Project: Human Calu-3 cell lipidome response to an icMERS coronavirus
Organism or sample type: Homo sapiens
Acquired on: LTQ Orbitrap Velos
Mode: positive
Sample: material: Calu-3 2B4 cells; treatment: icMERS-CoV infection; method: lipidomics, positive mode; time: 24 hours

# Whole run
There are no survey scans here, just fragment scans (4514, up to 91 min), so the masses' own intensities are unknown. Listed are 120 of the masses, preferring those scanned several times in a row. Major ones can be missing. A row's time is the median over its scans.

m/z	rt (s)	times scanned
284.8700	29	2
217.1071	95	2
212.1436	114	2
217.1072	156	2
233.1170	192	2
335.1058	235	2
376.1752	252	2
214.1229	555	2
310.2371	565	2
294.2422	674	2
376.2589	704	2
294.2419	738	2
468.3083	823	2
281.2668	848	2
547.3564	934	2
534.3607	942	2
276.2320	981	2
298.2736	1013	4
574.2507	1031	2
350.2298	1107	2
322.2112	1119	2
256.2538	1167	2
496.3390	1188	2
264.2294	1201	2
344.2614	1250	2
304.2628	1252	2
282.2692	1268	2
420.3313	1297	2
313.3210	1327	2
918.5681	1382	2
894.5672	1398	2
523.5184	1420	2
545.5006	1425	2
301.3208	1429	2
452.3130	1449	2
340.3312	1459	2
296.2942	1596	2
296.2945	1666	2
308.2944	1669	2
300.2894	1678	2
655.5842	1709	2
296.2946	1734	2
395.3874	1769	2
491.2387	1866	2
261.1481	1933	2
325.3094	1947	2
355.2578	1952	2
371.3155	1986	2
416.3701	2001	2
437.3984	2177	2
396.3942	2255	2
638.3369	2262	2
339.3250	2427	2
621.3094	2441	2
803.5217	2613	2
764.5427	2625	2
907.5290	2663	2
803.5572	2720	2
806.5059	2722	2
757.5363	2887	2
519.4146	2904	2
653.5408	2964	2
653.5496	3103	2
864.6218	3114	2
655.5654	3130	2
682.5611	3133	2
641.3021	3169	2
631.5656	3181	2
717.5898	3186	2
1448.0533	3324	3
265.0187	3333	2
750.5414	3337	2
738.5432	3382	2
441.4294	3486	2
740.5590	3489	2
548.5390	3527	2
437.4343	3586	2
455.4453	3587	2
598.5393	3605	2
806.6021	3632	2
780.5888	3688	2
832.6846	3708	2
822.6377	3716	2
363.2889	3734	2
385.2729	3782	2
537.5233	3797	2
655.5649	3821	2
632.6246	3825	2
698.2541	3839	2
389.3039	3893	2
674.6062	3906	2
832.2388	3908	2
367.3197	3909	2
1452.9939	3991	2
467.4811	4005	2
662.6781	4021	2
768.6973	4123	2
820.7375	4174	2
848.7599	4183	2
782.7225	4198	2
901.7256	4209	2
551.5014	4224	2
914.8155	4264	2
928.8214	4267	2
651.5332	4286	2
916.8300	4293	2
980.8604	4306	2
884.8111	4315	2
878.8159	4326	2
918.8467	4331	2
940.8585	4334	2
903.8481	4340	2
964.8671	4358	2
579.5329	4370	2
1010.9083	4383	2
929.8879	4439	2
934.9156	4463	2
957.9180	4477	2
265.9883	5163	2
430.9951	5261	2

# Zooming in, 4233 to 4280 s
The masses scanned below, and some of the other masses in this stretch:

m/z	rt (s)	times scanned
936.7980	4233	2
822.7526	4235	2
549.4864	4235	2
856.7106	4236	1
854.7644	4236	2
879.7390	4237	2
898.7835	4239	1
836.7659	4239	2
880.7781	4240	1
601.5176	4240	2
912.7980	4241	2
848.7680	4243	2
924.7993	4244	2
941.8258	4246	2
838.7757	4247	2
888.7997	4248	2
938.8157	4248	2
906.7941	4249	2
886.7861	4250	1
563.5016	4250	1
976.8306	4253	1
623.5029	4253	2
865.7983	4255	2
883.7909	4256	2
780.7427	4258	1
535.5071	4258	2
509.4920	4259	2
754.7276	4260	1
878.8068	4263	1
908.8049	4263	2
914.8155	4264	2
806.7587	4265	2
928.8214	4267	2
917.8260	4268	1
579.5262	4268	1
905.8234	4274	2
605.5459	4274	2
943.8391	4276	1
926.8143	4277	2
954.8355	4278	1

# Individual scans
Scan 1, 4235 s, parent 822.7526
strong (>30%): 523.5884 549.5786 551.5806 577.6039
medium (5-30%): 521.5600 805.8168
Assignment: Composition C51H100NO6+; not identified further. This scan alone may not settle the call.

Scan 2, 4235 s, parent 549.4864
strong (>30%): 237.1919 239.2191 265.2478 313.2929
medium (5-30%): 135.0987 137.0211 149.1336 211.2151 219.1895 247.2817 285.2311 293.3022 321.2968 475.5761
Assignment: Composition C35H65O4+; not identified further. This scan alone may not settle the call.

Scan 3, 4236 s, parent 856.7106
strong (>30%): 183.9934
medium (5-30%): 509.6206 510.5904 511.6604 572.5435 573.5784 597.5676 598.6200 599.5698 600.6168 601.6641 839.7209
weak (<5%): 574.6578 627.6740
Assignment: Tentative composition C50H99NO7P+. This scan alone may not settle the call.

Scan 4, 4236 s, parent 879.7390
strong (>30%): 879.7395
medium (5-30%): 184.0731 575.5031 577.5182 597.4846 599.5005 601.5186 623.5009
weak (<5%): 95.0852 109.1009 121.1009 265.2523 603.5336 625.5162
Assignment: By mass alone: 121.1009 C9H13+, 109.1009 C8H13+, 95.0852 C7H11+. Formula: undetermined. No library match. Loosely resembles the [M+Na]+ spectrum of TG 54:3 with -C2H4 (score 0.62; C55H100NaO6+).

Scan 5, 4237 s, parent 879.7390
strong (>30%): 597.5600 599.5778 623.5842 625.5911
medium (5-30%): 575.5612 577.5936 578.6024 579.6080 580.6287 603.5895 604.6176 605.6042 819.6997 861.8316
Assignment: Likely formula C55H100O6 ([M+Na]+, ion C55H100NaO6+). Estimated probability 0.92. Class: Glycerolipids. This scan alone may not settle the call.
Peak assignments:
- 605.6042 C44H77+
- 599.5778 C41H75O2+
- 579.6080 C39H79O2+
- 577.5936 C39H77O2+

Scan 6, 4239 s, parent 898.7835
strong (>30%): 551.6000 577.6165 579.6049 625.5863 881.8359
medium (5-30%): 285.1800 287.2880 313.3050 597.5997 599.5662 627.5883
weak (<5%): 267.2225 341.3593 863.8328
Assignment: Tentative composition C57H104NO6+. This scan alone may not settle the call. Estimated probability 0.70.
Peak assignments:
- 599.5662 C40H73NO2+•
- 597.5997 C42H77O+
- 579.6049 C39H79O2+

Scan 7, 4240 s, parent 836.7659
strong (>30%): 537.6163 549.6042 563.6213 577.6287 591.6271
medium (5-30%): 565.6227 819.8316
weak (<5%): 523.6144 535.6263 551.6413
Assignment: Composition C52H102NO6+; not identified further. This scan alone may not settle the call.

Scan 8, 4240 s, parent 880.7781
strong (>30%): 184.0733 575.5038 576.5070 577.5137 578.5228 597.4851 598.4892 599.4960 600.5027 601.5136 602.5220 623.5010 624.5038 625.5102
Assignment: Formula: undetermined. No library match.

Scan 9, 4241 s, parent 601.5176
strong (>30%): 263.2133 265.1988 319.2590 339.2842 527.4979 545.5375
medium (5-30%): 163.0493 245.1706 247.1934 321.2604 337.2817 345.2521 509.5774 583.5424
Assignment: Tentative composition C39H69O4+. This scan alone may not settle the call.

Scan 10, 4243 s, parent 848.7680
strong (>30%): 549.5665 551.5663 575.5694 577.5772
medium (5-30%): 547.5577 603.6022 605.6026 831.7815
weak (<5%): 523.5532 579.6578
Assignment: Tentative composition C53H102NO6+. This scan alone may not settle the call.

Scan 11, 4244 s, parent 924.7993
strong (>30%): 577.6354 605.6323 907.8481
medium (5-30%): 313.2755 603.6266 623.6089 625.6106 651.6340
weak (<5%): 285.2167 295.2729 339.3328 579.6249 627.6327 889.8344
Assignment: Tentative composition C59H106NO6+.

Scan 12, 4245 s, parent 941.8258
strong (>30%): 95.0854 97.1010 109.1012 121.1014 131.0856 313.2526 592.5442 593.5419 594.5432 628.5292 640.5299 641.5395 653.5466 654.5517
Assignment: Tentative composition C59H109N2O6+. Another ion of the same compound would help confirm this. Estimated probability 0.78.
Peak assignments:
- 653.5466 C38H73N2O6+
- 641.5395 C41H71NO4+•
- 640.5299 C41H70NO4+
- 628.5292 C40H70NO4+
- 594.5432 C37H72NO4+
- 593.5419 C40H69N2O+
- 592.5442 C41H70NO+
- 313.2526 C22H33O+
- 131.0856 C10H11+
- 121.1014 C9H13+
- 109.1012 C8H13+
- 97.1010 C7H13+
- 95.0854 C7H11+

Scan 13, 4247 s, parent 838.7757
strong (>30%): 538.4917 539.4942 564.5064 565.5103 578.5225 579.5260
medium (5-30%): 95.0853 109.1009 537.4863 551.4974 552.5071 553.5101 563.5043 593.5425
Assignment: Tentative composition C52H102NO6+. The selected precursor is its M+2 isotope peak.

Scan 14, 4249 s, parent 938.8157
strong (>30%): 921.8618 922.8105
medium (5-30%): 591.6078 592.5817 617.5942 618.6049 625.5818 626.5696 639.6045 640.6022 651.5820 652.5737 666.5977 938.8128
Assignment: Tentative composition C60H108NO6+.

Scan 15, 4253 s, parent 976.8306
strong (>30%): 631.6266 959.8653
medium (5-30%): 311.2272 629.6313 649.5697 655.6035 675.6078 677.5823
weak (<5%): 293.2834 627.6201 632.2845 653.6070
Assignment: Composition C63H110NO6+; not identified further. Estimated probability 0.93. Class: Glycerolipids.
Peak assignments:
- 675.6078 C47H79O2+
- 655.6035 C44H79O3+

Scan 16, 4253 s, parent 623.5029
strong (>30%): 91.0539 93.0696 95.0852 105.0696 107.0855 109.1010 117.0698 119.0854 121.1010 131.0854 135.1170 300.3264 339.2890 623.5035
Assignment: Likely formula C41H68O5 ([M+H-H2O]+, ion C41H67O4+). Estimated probability 0.94. Class: Glycerolipids.
Peak assignments:
- 623.5035 C41H67O4+ (precursor)
- 339.2890 C21H39O3+
- 135.1170 C10H15+
- 131.0854 C10H11+
- 121.1010 C9H13+
- 119.0854 C9H11+
- 117.0698 C9H9+
- 109.1010 C8H13+
- 107.0855 C8H11+
- 105.0696 C8H9+
- 95.0852 C7H11+
- 93.0696 C7H9+
- 91.0539 C7H7+

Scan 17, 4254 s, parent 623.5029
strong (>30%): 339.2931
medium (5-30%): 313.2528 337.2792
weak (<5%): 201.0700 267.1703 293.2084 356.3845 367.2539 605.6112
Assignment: Composition C41H67O4+; not identified further. This scan alone may not settle the call.

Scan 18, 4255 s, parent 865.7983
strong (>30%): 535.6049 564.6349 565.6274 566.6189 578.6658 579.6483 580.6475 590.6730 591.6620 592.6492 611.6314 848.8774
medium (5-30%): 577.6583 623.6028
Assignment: Tentative composition C53H105N2O6+. Another ion of the same compound would help confirm this.

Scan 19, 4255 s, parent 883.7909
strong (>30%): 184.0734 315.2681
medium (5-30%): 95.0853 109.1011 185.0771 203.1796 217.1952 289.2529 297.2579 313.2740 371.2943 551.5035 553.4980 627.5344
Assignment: By mass alone: 109.1011 C8H13+, 95.0853 C7H11+. Formula: undetermined. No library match.

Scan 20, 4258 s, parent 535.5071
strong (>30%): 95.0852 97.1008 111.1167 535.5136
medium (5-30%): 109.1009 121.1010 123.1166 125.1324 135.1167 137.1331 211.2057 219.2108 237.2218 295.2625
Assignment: Tentative composition C35H67O3+. Estimated probability 0.58.
Peak assignments:
- 535.5136 C35H67O3+ (precursor)
- 295.2625 C19H35O2+
- 237.2218 C16H29O+
- 219.2108 C16H27+
- 211.2057 C14H27O+
- 137.1331 C10H17+
- 135.1167 C10H15+
- 125.1324 C9H17+
- 123.1166 C9H15+
- 121.1010 C9H13+
- 111.1167 C8H15+
- 109.1009 C8H13+
- 97.1008 C7H13+
- 95.0852 C7H11+

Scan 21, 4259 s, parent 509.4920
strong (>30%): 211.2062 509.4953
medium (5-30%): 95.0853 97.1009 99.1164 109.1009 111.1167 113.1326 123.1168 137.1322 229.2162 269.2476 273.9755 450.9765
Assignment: Formula candidates: C33H65O3+, score 0.84. Top candidate: [M+H]+ of C33H64O3. Under C33H65O3+: assigned product ions: 269.2476 C17H33O2+, 229.2162 C14H29O2+, 211.2062 C14H27O+, 137.1322 C10H17+, 123.1168 C9H15+, 113.1326 C8H17+, 111.1167 C8H15+, 109.1009 C8H13+, 99.1164 C7H15+, 97.1009 C7H13+, 95.0853 C7H11+. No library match.

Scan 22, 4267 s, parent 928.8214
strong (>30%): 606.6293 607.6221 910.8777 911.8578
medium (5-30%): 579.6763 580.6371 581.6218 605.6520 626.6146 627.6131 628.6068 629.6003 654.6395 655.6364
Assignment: Tentative composition C59H108NO6+. The selected precursor is its M+2 isotope peak.

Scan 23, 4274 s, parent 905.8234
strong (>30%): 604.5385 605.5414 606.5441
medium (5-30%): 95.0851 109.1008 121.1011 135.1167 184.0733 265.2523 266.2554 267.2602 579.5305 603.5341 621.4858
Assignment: By mass alone: 135.1167 C10H15+, 121.1011 C9H13+, 109.1008 C8H13+, 95.0851 C7H11+. Formula: undetermined. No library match.

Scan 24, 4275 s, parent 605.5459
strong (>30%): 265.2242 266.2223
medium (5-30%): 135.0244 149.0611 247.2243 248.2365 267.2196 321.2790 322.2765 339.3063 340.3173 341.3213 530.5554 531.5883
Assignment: Tentative composition C39H73O4+. This scan alone may not settle the call.

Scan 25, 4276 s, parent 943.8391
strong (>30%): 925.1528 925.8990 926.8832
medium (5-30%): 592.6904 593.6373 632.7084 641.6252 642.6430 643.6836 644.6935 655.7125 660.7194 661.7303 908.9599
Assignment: Tentative composition C59H111N2O6+. Another ion of the same compound would help confirm this.

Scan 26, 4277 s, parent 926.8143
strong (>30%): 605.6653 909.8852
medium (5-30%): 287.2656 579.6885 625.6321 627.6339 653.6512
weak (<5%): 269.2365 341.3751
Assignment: Tentative composition C59H108NO6+.

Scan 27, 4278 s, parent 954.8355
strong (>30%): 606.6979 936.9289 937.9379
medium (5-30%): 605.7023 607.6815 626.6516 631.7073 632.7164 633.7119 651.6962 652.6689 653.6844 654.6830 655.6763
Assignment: Composition C61H110NO6+; not identified further. The selected precursor is its M+2 isotope peak.

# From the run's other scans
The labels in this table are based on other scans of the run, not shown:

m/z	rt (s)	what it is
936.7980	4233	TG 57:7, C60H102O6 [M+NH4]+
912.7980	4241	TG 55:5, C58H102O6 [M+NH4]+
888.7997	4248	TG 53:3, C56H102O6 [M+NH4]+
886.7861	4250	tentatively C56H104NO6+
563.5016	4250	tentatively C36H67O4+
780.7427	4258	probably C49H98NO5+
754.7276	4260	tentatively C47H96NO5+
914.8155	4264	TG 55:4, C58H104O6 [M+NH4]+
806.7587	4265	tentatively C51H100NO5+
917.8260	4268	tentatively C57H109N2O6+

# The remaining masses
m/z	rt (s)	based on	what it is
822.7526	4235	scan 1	probably C51H100NO6+
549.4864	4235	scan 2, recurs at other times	probably C35H65O4+ (perhaps background, or a peak's tail)
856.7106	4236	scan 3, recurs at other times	tentatively C50H99NO7P+ (perhaps background, or a peak's tail)
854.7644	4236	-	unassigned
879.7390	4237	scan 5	probably C55H100O6 [M+Na]+
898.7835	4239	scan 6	tentatively C57H104NO6+
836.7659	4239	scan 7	probably C52H102NO6+
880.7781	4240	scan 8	unassigned
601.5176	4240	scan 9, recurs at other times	tentatively C39H69O4+ (perhaps background, or a peak's tail)
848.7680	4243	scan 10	tentatively C53H102NO6+
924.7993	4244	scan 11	tentatively C59H106NO6+
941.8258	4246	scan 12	tentatively C59H109N2O6+
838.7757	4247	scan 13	perhaps an isotope peak of C52H102NO6+
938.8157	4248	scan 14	tentatively C60H108NO6+
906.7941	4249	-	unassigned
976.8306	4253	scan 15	C63H110NO6+
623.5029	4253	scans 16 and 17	probably C41H68O5 [M+H-H2O]+
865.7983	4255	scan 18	tentatively C53H105N2O6+
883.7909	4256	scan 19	unassigned
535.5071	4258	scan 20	tentatively C35H67O3+
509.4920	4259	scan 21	unassigned
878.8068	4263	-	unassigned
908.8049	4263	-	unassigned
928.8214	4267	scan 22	perhaps an isotope peak of C59H108NO6+
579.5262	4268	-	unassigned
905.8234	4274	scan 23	unassigned
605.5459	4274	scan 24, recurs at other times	tentatively C39H73O4+ (perhaps background, or a peak's tail)
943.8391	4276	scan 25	tentatively C59H111N2O6+
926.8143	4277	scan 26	tentatively C59H108NO6+
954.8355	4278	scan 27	perhaps an isotope peak of C61H110NO6+